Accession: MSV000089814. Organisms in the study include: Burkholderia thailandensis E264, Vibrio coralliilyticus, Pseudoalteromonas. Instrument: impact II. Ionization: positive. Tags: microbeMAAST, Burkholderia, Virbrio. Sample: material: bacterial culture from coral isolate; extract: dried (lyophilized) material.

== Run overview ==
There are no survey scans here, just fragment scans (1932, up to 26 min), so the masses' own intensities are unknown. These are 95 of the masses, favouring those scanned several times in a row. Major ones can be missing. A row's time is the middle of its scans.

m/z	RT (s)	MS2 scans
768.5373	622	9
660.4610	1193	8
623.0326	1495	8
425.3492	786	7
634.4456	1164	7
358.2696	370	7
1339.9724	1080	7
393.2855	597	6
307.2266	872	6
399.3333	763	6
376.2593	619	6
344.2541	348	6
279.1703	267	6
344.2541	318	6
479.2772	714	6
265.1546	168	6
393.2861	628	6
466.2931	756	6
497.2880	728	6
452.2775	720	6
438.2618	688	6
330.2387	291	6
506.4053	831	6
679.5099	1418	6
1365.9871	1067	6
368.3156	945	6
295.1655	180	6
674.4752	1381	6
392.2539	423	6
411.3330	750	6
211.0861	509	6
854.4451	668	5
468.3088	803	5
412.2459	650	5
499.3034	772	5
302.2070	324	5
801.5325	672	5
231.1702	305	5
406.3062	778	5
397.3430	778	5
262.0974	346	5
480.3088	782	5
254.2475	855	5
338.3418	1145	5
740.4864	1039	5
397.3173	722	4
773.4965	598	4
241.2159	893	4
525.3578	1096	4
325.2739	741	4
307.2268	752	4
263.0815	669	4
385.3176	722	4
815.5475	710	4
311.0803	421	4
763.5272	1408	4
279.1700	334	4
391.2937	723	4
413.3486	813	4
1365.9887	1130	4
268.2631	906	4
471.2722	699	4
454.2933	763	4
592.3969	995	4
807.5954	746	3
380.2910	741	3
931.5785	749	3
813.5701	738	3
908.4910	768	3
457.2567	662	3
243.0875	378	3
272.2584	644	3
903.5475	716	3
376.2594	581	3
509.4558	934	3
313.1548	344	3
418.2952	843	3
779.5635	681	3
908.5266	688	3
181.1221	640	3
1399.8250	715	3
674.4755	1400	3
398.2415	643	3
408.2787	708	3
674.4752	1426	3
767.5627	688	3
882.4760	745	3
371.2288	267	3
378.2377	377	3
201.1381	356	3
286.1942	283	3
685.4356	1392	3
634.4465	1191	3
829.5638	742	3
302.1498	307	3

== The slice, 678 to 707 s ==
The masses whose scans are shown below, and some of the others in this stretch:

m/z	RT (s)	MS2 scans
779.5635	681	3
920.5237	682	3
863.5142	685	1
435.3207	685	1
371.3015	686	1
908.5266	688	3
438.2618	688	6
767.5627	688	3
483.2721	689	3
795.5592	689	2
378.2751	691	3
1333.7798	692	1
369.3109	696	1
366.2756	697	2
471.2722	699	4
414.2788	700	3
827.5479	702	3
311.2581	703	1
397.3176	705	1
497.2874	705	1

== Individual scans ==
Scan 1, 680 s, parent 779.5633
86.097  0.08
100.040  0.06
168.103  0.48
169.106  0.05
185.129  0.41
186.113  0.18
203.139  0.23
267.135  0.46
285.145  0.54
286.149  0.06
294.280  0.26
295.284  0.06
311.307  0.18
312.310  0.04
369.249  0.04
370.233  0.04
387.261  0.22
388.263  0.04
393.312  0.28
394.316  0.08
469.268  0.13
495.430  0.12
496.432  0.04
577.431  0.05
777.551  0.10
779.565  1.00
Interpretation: Fragments with one fitting formula: 100.040 C4H6NO2+, 86.097 C5H12N+.

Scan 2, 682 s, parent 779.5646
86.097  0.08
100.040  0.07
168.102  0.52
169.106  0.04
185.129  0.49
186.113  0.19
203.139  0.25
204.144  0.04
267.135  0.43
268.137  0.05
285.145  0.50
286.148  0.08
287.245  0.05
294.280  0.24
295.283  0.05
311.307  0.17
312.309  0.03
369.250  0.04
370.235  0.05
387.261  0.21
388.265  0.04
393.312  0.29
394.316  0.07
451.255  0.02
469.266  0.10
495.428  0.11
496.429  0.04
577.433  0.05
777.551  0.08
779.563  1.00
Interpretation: Fragments with one fitting formula: 100.040 C4H6NO2+, 86.097 C5H12N+.

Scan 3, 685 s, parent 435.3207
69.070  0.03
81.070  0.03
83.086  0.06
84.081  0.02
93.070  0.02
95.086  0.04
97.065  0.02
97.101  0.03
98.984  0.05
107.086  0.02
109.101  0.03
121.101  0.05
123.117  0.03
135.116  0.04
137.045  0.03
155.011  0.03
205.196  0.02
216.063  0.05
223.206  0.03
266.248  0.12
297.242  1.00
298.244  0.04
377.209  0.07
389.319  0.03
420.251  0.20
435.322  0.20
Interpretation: Formula only (level 4): C25H42N2O4, [M+H]+.
Peak assignments: 435.322 C25H43N2O4+ (precursor); 297.242 C18H33O3+ (loss of C7H10N2O); 266.248 C17H32NO+ (loss of C8H11NO3); 121.101 C9H13+; 83.086 C6H11+

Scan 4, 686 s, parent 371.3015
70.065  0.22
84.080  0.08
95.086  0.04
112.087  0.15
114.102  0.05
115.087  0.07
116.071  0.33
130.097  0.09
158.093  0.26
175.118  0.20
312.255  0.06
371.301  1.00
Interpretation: Ion C19H39N4O3+, likely [M+H]+ of C19H38N4O3; structure open. Confidence 0.95.
Peak assignments: 371.301 C19H39N4O3+ (precursor); 175.118 C6H15N4O2+ (loss of C13H24O); 158.093 C6H12N3O2+; 130.097 C5H12N3O+; 116.071 C5H10NO2+; 115.087 C5H11N2O+; 114.102 C5H12N3+; 112.087 C5H10N3+; 95.086 C7H11+; 84.080 C5H10N+; 70.065 C4H8N+

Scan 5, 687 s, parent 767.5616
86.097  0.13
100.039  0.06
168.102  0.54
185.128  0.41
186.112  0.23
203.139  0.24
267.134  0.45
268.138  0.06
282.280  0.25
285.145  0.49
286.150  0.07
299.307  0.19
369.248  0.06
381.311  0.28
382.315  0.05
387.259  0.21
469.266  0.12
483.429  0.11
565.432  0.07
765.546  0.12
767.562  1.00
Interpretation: Fragments with one fitting formula: 100.039 C4H6NO2+, 86.097 C5H12N+.

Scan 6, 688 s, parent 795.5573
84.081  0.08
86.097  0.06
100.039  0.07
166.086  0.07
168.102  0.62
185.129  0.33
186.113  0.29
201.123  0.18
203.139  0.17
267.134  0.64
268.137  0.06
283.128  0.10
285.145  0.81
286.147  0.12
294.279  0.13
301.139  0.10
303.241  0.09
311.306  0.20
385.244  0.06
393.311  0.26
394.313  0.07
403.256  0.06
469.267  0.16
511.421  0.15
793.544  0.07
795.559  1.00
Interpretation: Fragments with one fitting formula: 100.039 C4H6NO2+, 84.081 C5H10N+.

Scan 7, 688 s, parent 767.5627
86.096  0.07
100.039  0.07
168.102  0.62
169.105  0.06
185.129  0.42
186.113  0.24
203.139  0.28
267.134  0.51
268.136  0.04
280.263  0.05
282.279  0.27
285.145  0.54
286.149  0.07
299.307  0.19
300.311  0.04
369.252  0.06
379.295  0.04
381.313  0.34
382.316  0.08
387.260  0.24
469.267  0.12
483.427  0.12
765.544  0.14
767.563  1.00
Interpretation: Fragments with one fitting formula: 100.039 C4H6NO2+, 86.096 C5H12N+.

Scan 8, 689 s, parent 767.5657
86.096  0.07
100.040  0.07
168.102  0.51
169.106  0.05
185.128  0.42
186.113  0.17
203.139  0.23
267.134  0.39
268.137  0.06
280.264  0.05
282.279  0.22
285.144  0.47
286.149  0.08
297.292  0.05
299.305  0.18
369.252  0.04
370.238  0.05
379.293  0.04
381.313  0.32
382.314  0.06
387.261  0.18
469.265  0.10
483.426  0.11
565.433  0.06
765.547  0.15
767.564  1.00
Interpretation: Fragments with one fitting formula: 100.040 C4H6NO2+, 86.096 C5H12N+.

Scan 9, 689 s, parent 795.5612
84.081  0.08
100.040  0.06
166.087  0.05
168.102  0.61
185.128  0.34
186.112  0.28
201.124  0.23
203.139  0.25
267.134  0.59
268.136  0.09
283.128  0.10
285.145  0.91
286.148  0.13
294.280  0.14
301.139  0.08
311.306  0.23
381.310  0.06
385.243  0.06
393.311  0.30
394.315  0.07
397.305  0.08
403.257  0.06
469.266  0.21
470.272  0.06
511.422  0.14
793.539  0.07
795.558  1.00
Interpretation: Fragments with one fitting formula: 166.087 C9H12NO2+, 100.040 C4H6NO2+, 84.081 C5H10N+.

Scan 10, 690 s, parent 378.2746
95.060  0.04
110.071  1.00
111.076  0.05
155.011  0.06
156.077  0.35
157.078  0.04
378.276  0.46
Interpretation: Ion C21H36N3O3+, likely [M+H]+ of C21H35N3O3; structure open. Confidence 0.98. Class: Carboxylic acids and derivatives.
Peak assignments: 378.276 C21H36N3O3+ (precursor); 156.077 C6H10N3O2+; 110.071 C5H8N3+

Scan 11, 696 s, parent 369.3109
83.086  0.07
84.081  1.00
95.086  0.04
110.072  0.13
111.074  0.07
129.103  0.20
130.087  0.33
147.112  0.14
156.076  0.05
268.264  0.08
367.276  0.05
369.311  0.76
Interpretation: Ion C21H41N2O3+, likely [M+H]+ of C21H40N2O3; structure open. Confidence 0.92.
Peak assignments: 369.311 C21H41N2O3+ (precursor); 268.264 C17H34NO+ (loss of C4H7NO2); 147.112 C6H15N2O2+; 130.087 C6H12NO2+; 129.103 C6H13N2O+; 95.086 C7H11+; 84.081 C5H10N+; 83.086 C6H11+

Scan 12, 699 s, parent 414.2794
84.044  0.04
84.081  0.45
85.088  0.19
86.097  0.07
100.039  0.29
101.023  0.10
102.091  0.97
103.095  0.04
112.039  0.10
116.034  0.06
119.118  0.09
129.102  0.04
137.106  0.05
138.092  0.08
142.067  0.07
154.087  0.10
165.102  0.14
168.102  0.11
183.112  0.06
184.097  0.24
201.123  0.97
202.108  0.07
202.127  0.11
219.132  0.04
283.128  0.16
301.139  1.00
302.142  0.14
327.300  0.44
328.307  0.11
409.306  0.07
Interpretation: Fragments with one fitting formula: 154.087 C8H12NO2+, 138.092 C8H12NO+, 119.118 C5H15N2O+, 116.034 C4H6NO3+, 112.039 C5H6NO2+, 101.023 C4H5O3+, 100.039 C4H6NO2+, 86.097 C5H12N+, 84.081 C5H10N+.

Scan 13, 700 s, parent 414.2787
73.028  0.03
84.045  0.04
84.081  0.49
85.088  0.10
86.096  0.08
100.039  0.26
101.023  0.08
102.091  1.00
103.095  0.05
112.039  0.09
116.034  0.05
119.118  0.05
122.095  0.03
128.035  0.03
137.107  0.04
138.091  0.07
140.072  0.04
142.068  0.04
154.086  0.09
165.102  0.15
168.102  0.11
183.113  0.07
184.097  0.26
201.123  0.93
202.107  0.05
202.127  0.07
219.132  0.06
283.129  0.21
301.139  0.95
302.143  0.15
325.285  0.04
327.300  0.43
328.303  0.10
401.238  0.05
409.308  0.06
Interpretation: Fragments with one fitting formula: 168.102 C9H14NO2+, 154.086 C8H12NO2+, 138.091 C8H12NO+, 119.118 C5H15N2O+, 116.034 C4H6NO3+, 112.039 C5H6NO2+, 102.091 C5H12NO+, 101.023 C4H5O3+, 100.039 C4H6NO2+, 86.096 C5H12N+, 84.081 C5H10N+.

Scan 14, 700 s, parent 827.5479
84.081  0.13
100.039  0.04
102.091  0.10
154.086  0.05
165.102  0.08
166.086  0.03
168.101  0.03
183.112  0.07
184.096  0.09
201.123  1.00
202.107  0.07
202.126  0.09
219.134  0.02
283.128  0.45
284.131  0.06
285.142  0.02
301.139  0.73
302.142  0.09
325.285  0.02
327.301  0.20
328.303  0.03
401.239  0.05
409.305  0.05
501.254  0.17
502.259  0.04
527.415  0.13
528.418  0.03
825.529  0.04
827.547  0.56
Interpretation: Fragments with one fitting formula: 102.091 C5H12NO+, 84.081 C5H10N+.

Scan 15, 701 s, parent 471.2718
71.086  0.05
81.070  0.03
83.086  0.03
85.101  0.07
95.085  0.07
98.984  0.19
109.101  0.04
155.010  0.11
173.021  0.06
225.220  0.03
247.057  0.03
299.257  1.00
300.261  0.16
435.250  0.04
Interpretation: Lipid LPG 15:0 (C21H43O9P, [M+H]+); chains and positions are not fixed. Confidence 0.95.
Peak assignments: 299.257 C18H35O3+ (loss of C3H9O6P); 173.021 C3H10O6P+; 155.010 C3H8O5P+; 109.101 C8H13+; 98.984 H4O4P+; 95.085 C7H11+; 85.101 C6H13+; 71.086 C5H11+

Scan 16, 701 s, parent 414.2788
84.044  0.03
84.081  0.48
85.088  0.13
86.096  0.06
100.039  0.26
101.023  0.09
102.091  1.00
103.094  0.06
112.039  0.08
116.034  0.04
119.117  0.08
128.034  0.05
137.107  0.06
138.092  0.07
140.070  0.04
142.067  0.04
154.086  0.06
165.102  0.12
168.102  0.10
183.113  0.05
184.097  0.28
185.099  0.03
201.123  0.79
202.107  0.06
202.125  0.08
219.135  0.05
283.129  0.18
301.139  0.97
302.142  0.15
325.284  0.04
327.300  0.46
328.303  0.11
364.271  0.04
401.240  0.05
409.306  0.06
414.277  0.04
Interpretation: Fragments with one fitting formula: 154.086 C8H12NO2+, 138.092 C8H12NO+, 137.107 C8H13N2+, 119.117 C5H15N2O+, 112.039 C5H6NO2+, 101.023 C4H5O3+, 100.039 C4H6NO2+, 86.096 C5H12N+, 84.081 C5H10N+.

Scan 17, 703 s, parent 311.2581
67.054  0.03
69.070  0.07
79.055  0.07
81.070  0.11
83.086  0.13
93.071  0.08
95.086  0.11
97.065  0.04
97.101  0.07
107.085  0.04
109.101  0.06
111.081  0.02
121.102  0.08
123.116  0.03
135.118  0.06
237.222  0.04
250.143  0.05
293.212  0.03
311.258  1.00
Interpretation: The ion is C19H35O3+. Confidence 1.00. Class: Glycerolipids.
Peak assignments: 311.258 C19H35O3+ (precursor); 237.222 C16H29O+ (loss of C3H6O2); 123.116 C9H15+ (loss of C10H20O3); 121.102 C9H13+ (loss of C10H22O3); 111.081 C7H11O+; 109.101 C8H13+; 107.085 C8H11+; 97.101 C7H13+; 97.065 C6H9O+; 95.086 C7H11+; 93.071 C7H9+; 83.086 C6H11+; 81.070 C6H9+; 79.055 C6H7+; 69.070 C5H9+; 67.054 C5H7+

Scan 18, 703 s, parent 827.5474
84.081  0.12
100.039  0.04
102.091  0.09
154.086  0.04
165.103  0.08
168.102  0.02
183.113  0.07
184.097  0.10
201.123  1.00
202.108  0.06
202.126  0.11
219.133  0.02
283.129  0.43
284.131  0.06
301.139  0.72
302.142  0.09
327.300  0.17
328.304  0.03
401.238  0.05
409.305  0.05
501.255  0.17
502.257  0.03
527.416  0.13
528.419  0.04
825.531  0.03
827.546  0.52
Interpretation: Fragments with one fitting formula: 165.103 C9H13N2O+, 102.091 C5H12NO+, 84.081 C5H10N+.

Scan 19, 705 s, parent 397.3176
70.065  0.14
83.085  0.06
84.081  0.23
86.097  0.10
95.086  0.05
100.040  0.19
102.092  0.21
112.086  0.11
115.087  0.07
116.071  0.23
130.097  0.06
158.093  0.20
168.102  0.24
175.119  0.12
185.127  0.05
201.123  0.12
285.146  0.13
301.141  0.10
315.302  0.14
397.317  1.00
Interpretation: Ion C21H41N4O3+, likely [M+H]+ of C21H40N4O3; structure open. Confidence 0.90. Class: Carboxylic acids and derivatives.
Peak assignments: 397.317 C21H41N4O3+ (precursor); 315.302 C18H39N2O2+ (loss of C3H2N2O); 201.123 C9H17N2O3+ (loss of C12H24N2); 185.127 C9H17N2O2+; 175.119 C6H15N4O2+; 168.102 C9H14NO2+; 158.093 C6H12N3O2+; 130.097 C5H12N3O+; 116.071 C5H10NO2+; 115.087 C5H11N2O+; 112.086 C5H10N3+; 102.092 C5H12NO+; 100.040 C4H6NO2+; 95.086 C7H11+; 86.097 C5H12N+; 84.081 C5H10N+; 83.085 C6H11+; 70.065 C4H8N+

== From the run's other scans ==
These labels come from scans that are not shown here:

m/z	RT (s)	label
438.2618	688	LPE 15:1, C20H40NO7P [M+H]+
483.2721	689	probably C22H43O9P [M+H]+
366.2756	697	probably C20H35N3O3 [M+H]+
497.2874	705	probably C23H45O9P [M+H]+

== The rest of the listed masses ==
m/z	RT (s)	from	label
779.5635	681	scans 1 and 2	no label
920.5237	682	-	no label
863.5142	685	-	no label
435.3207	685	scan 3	probably C25H42N2O4 [M+H]+
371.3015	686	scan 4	probably C19H38N4O3 [M+H]+
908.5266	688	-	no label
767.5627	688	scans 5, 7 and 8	no label
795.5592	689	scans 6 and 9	no label
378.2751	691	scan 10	probably C21H35N3O3 [M+H]+
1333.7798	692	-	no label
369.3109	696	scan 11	probably C21H40N2O3 [M+H]+
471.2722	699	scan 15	LPG 15:0, C21H43O9P [M+H]+
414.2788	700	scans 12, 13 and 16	no label
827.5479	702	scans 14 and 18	no label
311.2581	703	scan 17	C19H35O3+
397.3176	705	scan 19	probably C21H40N4O3 [M+H]+